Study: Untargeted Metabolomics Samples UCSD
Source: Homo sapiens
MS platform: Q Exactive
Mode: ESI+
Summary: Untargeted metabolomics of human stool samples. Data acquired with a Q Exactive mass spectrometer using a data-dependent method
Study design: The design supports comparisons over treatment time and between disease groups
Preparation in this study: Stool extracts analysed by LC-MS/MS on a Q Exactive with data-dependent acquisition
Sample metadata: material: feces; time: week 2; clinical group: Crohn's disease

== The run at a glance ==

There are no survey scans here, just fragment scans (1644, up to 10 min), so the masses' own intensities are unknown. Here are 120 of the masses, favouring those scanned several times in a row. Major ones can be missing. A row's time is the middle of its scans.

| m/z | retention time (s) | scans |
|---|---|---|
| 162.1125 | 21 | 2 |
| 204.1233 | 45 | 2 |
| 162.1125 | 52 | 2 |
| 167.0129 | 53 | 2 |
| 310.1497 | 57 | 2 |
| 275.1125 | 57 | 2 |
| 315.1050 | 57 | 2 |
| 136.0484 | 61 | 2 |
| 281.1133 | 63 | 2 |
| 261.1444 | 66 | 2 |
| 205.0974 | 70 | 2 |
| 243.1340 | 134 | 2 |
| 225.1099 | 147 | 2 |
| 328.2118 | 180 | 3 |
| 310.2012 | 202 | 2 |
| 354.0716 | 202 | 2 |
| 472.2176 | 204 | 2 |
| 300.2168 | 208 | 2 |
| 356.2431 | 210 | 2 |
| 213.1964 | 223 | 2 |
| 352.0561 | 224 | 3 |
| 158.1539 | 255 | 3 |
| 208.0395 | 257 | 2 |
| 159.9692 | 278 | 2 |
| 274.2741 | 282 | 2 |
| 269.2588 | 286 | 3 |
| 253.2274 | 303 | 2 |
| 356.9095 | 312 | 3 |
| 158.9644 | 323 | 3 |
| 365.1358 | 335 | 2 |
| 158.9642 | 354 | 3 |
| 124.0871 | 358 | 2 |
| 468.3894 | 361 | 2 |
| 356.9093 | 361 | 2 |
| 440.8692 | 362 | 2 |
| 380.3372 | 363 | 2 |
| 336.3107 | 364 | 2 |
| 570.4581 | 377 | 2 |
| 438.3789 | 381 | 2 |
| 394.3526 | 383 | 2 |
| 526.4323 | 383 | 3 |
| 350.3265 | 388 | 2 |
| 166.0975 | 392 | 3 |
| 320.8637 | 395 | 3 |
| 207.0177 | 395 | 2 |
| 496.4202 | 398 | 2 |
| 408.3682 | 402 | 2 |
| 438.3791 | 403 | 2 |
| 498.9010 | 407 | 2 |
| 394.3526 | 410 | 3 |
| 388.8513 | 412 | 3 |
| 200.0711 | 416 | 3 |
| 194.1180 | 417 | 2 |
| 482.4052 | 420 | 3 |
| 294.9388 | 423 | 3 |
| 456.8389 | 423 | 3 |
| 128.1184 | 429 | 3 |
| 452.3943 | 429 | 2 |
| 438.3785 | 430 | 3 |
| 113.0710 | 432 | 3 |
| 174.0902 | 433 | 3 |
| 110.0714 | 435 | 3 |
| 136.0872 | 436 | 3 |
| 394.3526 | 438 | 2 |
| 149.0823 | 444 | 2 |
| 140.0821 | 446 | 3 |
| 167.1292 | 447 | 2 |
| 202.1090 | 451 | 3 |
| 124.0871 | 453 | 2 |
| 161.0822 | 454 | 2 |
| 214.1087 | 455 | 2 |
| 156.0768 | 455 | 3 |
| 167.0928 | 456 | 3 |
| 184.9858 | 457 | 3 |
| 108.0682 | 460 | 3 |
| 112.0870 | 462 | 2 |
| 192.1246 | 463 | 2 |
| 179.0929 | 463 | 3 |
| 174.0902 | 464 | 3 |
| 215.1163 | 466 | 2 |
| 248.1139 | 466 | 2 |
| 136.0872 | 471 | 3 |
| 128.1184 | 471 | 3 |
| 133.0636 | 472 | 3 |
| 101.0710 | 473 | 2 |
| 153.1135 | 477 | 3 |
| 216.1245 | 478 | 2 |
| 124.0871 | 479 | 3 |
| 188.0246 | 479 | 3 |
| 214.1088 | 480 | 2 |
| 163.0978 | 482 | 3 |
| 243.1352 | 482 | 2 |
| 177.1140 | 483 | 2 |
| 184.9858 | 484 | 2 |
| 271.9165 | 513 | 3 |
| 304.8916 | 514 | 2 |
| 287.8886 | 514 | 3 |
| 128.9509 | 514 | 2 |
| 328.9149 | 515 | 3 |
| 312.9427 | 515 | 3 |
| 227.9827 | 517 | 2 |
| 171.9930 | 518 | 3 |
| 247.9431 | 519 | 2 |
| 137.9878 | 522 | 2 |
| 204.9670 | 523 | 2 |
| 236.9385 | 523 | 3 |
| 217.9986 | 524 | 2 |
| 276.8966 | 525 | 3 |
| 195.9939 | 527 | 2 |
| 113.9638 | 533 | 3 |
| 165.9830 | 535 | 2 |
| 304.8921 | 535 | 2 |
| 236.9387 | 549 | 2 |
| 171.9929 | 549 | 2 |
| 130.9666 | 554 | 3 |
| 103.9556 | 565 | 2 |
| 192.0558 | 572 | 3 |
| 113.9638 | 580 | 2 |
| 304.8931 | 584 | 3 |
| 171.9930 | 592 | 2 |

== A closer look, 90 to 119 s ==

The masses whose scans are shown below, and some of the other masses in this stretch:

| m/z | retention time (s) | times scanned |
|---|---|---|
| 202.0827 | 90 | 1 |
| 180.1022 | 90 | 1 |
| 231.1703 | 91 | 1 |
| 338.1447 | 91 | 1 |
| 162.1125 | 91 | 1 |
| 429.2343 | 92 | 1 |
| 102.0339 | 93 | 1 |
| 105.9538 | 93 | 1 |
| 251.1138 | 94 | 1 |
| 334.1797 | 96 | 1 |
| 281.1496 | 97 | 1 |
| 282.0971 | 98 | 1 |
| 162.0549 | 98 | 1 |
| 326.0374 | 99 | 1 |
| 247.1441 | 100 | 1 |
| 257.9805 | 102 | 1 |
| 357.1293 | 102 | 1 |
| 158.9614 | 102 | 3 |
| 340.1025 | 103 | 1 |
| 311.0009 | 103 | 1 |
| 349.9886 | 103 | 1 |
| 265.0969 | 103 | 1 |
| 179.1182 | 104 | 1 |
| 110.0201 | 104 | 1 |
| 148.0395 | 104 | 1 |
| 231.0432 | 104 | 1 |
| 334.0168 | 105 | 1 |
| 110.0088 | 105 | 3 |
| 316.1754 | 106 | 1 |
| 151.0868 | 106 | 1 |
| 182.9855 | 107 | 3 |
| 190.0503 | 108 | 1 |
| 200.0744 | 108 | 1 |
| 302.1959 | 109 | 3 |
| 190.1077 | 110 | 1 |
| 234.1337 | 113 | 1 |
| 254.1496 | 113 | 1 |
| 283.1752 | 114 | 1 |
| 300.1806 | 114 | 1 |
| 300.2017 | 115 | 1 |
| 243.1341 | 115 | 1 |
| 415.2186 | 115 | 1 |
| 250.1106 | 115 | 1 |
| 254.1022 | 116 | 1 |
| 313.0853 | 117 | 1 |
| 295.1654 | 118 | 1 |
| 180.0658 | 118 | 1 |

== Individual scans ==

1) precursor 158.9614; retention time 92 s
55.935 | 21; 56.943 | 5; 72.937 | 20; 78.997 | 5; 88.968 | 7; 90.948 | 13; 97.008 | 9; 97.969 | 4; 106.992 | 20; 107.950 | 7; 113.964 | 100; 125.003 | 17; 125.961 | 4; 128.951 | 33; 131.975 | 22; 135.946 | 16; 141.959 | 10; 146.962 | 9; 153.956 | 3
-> Reads as salt cluster ion.

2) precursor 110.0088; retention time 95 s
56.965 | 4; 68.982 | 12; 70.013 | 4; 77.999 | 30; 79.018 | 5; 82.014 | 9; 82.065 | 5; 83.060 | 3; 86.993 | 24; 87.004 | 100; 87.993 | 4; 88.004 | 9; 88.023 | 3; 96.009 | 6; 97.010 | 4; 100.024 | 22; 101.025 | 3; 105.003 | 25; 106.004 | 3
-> Probably not a sample metabolite as such: magnesium adduct ion, MgC3H4NO2+.

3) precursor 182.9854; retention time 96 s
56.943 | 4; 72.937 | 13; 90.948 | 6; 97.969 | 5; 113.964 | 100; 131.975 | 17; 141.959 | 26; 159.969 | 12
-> Reads as inorganic or metal-containing ion.

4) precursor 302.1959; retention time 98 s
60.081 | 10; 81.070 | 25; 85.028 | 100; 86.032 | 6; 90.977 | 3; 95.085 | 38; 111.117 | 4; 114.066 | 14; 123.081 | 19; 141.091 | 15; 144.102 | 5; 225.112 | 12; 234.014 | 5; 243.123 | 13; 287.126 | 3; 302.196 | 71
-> Fragments: 95.085 C7H11+, 85.028 C4H5O2+, 81.070 C6H9+. [M+H]+ of CAR 8:1;O, C15H27NO5 (rule-based lipid annotation). Only the carbons, unsaturation and extra oxygens of the chain are known.

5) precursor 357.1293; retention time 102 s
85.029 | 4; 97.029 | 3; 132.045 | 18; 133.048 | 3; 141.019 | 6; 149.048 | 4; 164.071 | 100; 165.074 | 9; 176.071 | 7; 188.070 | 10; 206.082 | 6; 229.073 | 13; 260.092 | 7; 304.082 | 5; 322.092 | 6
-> Assigned product ions: 260.092 C14H14NO4+, 206.082 C11H12NO3+, 188.070 C11H10NO2+, 176.071 C10H10NO2+, 164.071 C9H10NO2+, 132.045 C8H6NO+. Ion C15H21N2O8+, likely [M+NH4]+ of C15H17NO8; structure open.
Ranked candidates for C15H17NO8 [M+NH4]+: 6-Hydroxy-5-methoxyindole glucuronide, COc1cc2cc[nH]c2cc1OC1OC(C(=O)O)C(O)C(O)C1O (10%); 5-Hydroxy-6-methoxyindole glucuronide, COc1cc2[nH]ccc2cc1OC1OC(C(=O)O)C(O)C(O)C1O (4%); other (86%)

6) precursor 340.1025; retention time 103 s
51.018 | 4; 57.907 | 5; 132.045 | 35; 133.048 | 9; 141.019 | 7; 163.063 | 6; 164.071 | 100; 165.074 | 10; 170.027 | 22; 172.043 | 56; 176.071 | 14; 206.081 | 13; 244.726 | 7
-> Comes out with scan 5, and the two masses fit one molecule, C15H17NO8, as [M+NH4]+ there and [M+H]+ here. That would make the ion C15H18NO8+.

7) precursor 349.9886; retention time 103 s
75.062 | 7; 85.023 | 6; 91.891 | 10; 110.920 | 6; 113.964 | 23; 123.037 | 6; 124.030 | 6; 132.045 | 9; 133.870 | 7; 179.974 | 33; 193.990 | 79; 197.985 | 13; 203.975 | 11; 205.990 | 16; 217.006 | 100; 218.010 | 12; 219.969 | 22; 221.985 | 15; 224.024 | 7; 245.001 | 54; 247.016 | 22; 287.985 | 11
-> Formula candidates: C12H7ClF2NO7+ 0.22. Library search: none.

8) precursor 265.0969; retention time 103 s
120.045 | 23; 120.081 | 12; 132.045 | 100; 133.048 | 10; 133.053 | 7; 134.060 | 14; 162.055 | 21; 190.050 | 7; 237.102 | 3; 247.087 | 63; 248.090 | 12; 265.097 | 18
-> Fragment formulas: 247.087 C16H11N2O+, 132.045 C8H6NO+, 120.045 C7H6NO+. The ion is C16H13N2O2+.

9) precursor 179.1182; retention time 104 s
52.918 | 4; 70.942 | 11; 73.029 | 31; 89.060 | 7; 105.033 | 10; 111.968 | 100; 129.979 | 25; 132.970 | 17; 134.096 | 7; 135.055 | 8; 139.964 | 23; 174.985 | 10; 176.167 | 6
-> Fragments with one fitting formula: 134.096 C9H12N+. Formula: undetermined. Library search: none.

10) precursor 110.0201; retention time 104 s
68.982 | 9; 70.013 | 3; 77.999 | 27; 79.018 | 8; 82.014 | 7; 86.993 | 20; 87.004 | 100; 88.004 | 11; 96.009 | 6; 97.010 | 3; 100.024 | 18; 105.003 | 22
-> Reads as inorganic or metal-containing ion.

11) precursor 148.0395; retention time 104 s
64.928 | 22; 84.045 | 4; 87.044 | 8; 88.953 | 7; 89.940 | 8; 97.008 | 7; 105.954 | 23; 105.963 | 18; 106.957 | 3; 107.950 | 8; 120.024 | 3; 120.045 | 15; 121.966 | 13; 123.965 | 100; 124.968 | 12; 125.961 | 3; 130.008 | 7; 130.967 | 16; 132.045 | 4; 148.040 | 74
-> Losses from the precursor: CO to 120.045. Ion formula probably C8H6NO2+. This spectrum alone may not be enough to confirm it. Much of the strong signal is not assigned to this ion.

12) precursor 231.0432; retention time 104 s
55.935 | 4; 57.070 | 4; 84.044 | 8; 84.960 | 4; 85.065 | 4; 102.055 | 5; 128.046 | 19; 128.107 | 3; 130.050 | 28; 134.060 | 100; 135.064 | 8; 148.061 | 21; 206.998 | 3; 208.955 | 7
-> Peaks explained: 134.060 C8H8NO+, 130.050 C5H8NO3+. Ion formula probably C8H11N2O4S+.
Ranked candidates for C8H7NO4S [M+NH4]+: Indoxyl sulfate, O=S(=O)(O)Oc1c[nH]c2ccccc12 (26%); other (74%)

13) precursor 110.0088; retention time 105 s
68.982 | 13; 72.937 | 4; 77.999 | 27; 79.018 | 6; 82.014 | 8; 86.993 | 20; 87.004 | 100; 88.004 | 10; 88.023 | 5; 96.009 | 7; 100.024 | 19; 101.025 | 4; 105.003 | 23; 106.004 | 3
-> Probably not a sample metabolite as such: magnesium adduct ion, MgC3H4NO2+.

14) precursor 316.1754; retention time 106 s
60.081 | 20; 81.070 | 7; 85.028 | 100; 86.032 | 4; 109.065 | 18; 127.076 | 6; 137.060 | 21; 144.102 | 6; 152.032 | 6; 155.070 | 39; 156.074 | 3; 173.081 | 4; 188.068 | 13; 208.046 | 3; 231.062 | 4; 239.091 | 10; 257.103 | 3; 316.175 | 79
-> Assigned product ions: 239.091 C12H15O5+, 155.070 C8H11O3+, 137.060 C8H9O2+, 109.065 C7H9O+, 85.028 C4H5O2+, 60.081 C3H10N+. Level 3: CAR 8:2;O2 | C15H25NO6 | [M+H]+. The places of the oxygens and of any double bond are not determined.

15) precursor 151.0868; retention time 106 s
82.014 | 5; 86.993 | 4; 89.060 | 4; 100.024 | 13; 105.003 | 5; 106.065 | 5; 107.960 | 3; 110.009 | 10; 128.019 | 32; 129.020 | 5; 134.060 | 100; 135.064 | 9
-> Losses from the precursor: NH3 to 134.060. Assigned ions: 134.060 C8H8NO+, 106.065 C7H8N+. Ion C8H11N2O+, likely [M+H]+ of C8H10N2O; structure open.

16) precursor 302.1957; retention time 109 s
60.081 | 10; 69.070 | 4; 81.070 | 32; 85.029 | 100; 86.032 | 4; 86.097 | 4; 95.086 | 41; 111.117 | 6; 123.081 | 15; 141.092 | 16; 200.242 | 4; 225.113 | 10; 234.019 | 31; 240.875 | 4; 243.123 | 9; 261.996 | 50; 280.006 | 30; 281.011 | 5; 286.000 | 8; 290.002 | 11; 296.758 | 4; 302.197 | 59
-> [M+H]+ of CAR 8:1;O, C15H27NO5 (rule-based lipid annotation). Only the carbons, unsaturation and extra oxygens of the chain are known.

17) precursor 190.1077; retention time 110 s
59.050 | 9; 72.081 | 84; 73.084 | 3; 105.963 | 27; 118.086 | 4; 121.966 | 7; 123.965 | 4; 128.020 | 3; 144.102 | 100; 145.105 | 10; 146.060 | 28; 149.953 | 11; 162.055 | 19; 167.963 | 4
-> Peaks explained: 144.102 C7H14NO2+, 72.081 C4H10N+, 59.050 C3H7O+. The ion is C8H16NO4+. Likely class: Carboxylic acids and derivatives.

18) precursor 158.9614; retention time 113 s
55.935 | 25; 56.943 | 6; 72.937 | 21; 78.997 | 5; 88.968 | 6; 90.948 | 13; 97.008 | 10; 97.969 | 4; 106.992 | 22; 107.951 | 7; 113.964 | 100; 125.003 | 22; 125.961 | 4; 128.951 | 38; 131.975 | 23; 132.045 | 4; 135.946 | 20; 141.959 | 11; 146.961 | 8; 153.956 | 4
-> Reads as salt cluster ion.

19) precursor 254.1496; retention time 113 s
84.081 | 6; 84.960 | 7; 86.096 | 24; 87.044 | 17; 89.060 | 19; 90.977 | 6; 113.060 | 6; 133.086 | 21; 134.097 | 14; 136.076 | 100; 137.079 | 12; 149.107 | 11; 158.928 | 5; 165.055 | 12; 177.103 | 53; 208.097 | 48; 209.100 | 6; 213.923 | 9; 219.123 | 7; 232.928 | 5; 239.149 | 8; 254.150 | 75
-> Assigned product ions: 208.097 C11H14NO3+, 177.103 C10H13N2O+, 136.076 C8H10NO+, 134.097 C9H12N+, 87.044 C4H7O2+, 86.096 C5H12N+. Formula only (level 4): C12H19N3O3, [M+H]+.

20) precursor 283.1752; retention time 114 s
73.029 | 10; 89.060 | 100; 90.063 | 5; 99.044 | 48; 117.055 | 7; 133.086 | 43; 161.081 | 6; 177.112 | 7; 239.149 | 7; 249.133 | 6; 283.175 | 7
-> Assigned product ions: 133.086 C6H13O3+, 99.044 C5H7O2+, 89.060 C4H9O2+, 73.029 C3H5O2+. [M+H]+ of C12H26O7, probably Hexaethylene glycol, OCCOCCOCCOCCOCCOCCO. Likely class: Organooxygen compounds.
Ranked candidates for C12H26O7 [M+H]+: Hexaethylene glycol, OCCOCCOCCOCCOCCOCCO (89%); other (11%)

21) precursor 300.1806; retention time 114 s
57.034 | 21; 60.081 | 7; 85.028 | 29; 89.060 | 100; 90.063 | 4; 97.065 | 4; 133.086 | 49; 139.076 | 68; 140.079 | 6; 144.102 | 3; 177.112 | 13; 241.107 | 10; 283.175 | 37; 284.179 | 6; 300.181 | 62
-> The ion is C15H26NO5+. This scan alone may not settle the call.

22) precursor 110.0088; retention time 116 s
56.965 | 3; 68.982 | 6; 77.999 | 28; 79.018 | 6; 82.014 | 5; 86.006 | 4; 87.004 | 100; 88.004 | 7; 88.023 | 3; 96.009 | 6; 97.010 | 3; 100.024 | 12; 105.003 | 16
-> Probably not a sample metabolite as such: magnesium adduct ion, MgC3H4NO2+.

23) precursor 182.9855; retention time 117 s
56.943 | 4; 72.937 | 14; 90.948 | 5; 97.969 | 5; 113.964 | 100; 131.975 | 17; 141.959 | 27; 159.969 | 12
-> Reads as inorganic or metal-containing ion.

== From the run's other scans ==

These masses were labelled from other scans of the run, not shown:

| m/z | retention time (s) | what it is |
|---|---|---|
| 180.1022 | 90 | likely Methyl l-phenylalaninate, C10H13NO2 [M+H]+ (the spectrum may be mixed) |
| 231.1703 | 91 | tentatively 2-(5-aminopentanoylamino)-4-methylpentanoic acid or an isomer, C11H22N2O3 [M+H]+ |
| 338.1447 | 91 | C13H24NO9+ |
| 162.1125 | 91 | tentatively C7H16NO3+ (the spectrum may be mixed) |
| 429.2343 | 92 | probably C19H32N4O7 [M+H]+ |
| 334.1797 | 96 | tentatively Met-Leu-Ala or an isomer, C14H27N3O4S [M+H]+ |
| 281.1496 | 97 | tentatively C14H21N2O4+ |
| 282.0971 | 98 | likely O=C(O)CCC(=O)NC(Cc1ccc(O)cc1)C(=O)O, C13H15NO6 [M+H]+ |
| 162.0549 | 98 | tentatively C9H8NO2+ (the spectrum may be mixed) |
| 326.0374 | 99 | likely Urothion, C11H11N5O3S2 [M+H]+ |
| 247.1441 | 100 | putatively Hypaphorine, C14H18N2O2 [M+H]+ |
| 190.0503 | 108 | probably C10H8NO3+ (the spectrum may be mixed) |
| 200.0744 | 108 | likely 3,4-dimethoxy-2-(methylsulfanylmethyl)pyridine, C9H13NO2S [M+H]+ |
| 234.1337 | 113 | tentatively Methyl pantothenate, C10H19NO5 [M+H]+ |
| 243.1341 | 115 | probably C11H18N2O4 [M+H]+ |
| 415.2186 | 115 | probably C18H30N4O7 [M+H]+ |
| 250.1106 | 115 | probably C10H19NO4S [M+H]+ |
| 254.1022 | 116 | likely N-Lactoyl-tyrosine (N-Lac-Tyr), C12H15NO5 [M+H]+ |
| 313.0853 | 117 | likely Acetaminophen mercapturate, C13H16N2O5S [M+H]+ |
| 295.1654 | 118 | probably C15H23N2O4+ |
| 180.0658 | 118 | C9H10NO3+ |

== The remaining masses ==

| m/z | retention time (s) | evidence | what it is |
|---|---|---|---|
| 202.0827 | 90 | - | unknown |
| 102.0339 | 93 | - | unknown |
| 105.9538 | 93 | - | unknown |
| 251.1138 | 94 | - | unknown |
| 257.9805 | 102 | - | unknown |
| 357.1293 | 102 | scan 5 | probably C15H17NO8 [M+NH4]+ |
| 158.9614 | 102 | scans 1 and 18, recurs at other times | probably a salt cluster ion (perhaps background, or a peak's tail) |
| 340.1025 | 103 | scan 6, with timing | probably [M+H]+ of the molecule that gives 357.1293 (C15H17NO8) |
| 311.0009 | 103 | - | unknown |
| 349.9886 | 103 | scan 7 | unknown |
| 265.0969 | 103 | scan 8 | C16H13N2O2+ |
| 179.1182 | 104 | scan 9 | unknown |
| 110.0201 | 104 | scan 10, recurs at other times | probably an inorganic or metal-containing ion (perhaps background, or a peak's tail) |
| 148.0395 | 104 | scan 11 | tentatively C8H6NO2+ (the spectrum may be mixed) |
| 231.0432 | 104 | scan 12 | tentatively C8H11N2O4S+ |
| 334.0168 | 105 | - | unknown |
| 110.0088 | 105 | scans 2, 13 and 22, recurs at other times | probably a magnesium adduct ion (perhaps background, or a peak's tail) |
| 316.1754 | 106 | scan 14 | CAR 8:2;O2, C15H25NO6 [M+H]+ |
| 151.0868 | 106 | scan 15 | probably C8H10N2O [M+H]+ |
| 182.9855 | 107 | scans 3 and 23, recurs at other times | probably an inorganic or metal-containing ion (perhaps background, or a peak's tail) |
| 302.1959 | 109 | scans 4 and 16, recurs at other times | CAR 8:1;O, C15H27NO5 [M+H]+ (perhaps background, or a peak's tail) |
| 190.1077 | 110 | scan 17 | C8H16NO4+ |
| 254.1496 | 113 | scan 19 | probably C12H19N3O3 [M+H]+ |
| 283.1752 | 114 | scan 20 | likely Hexaethylene glycol, C12H26O7 [M+H]+, usually a lab contaminant |
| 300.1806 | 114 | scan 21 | probably C15H26NO5+ |
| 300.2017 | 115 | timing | probably [M+NH4]+ of the molecule that gives 283.1752 (likely Hexaethylene glycol), usually a lab contaminant |

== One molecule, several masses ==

- At 102 s, 2 masses probably come from one molecule, C15H17NO8: 357.1293 [M+NH4]+ and 340.1025 [M+H]+.
- At 114 s, 2 masses probably come from one molecule, likely Hexaethylene glycol (C12H26O7), usually a lab contaminant: 283.1752 [M+H]+ and 300.2017 [M+NH4]+.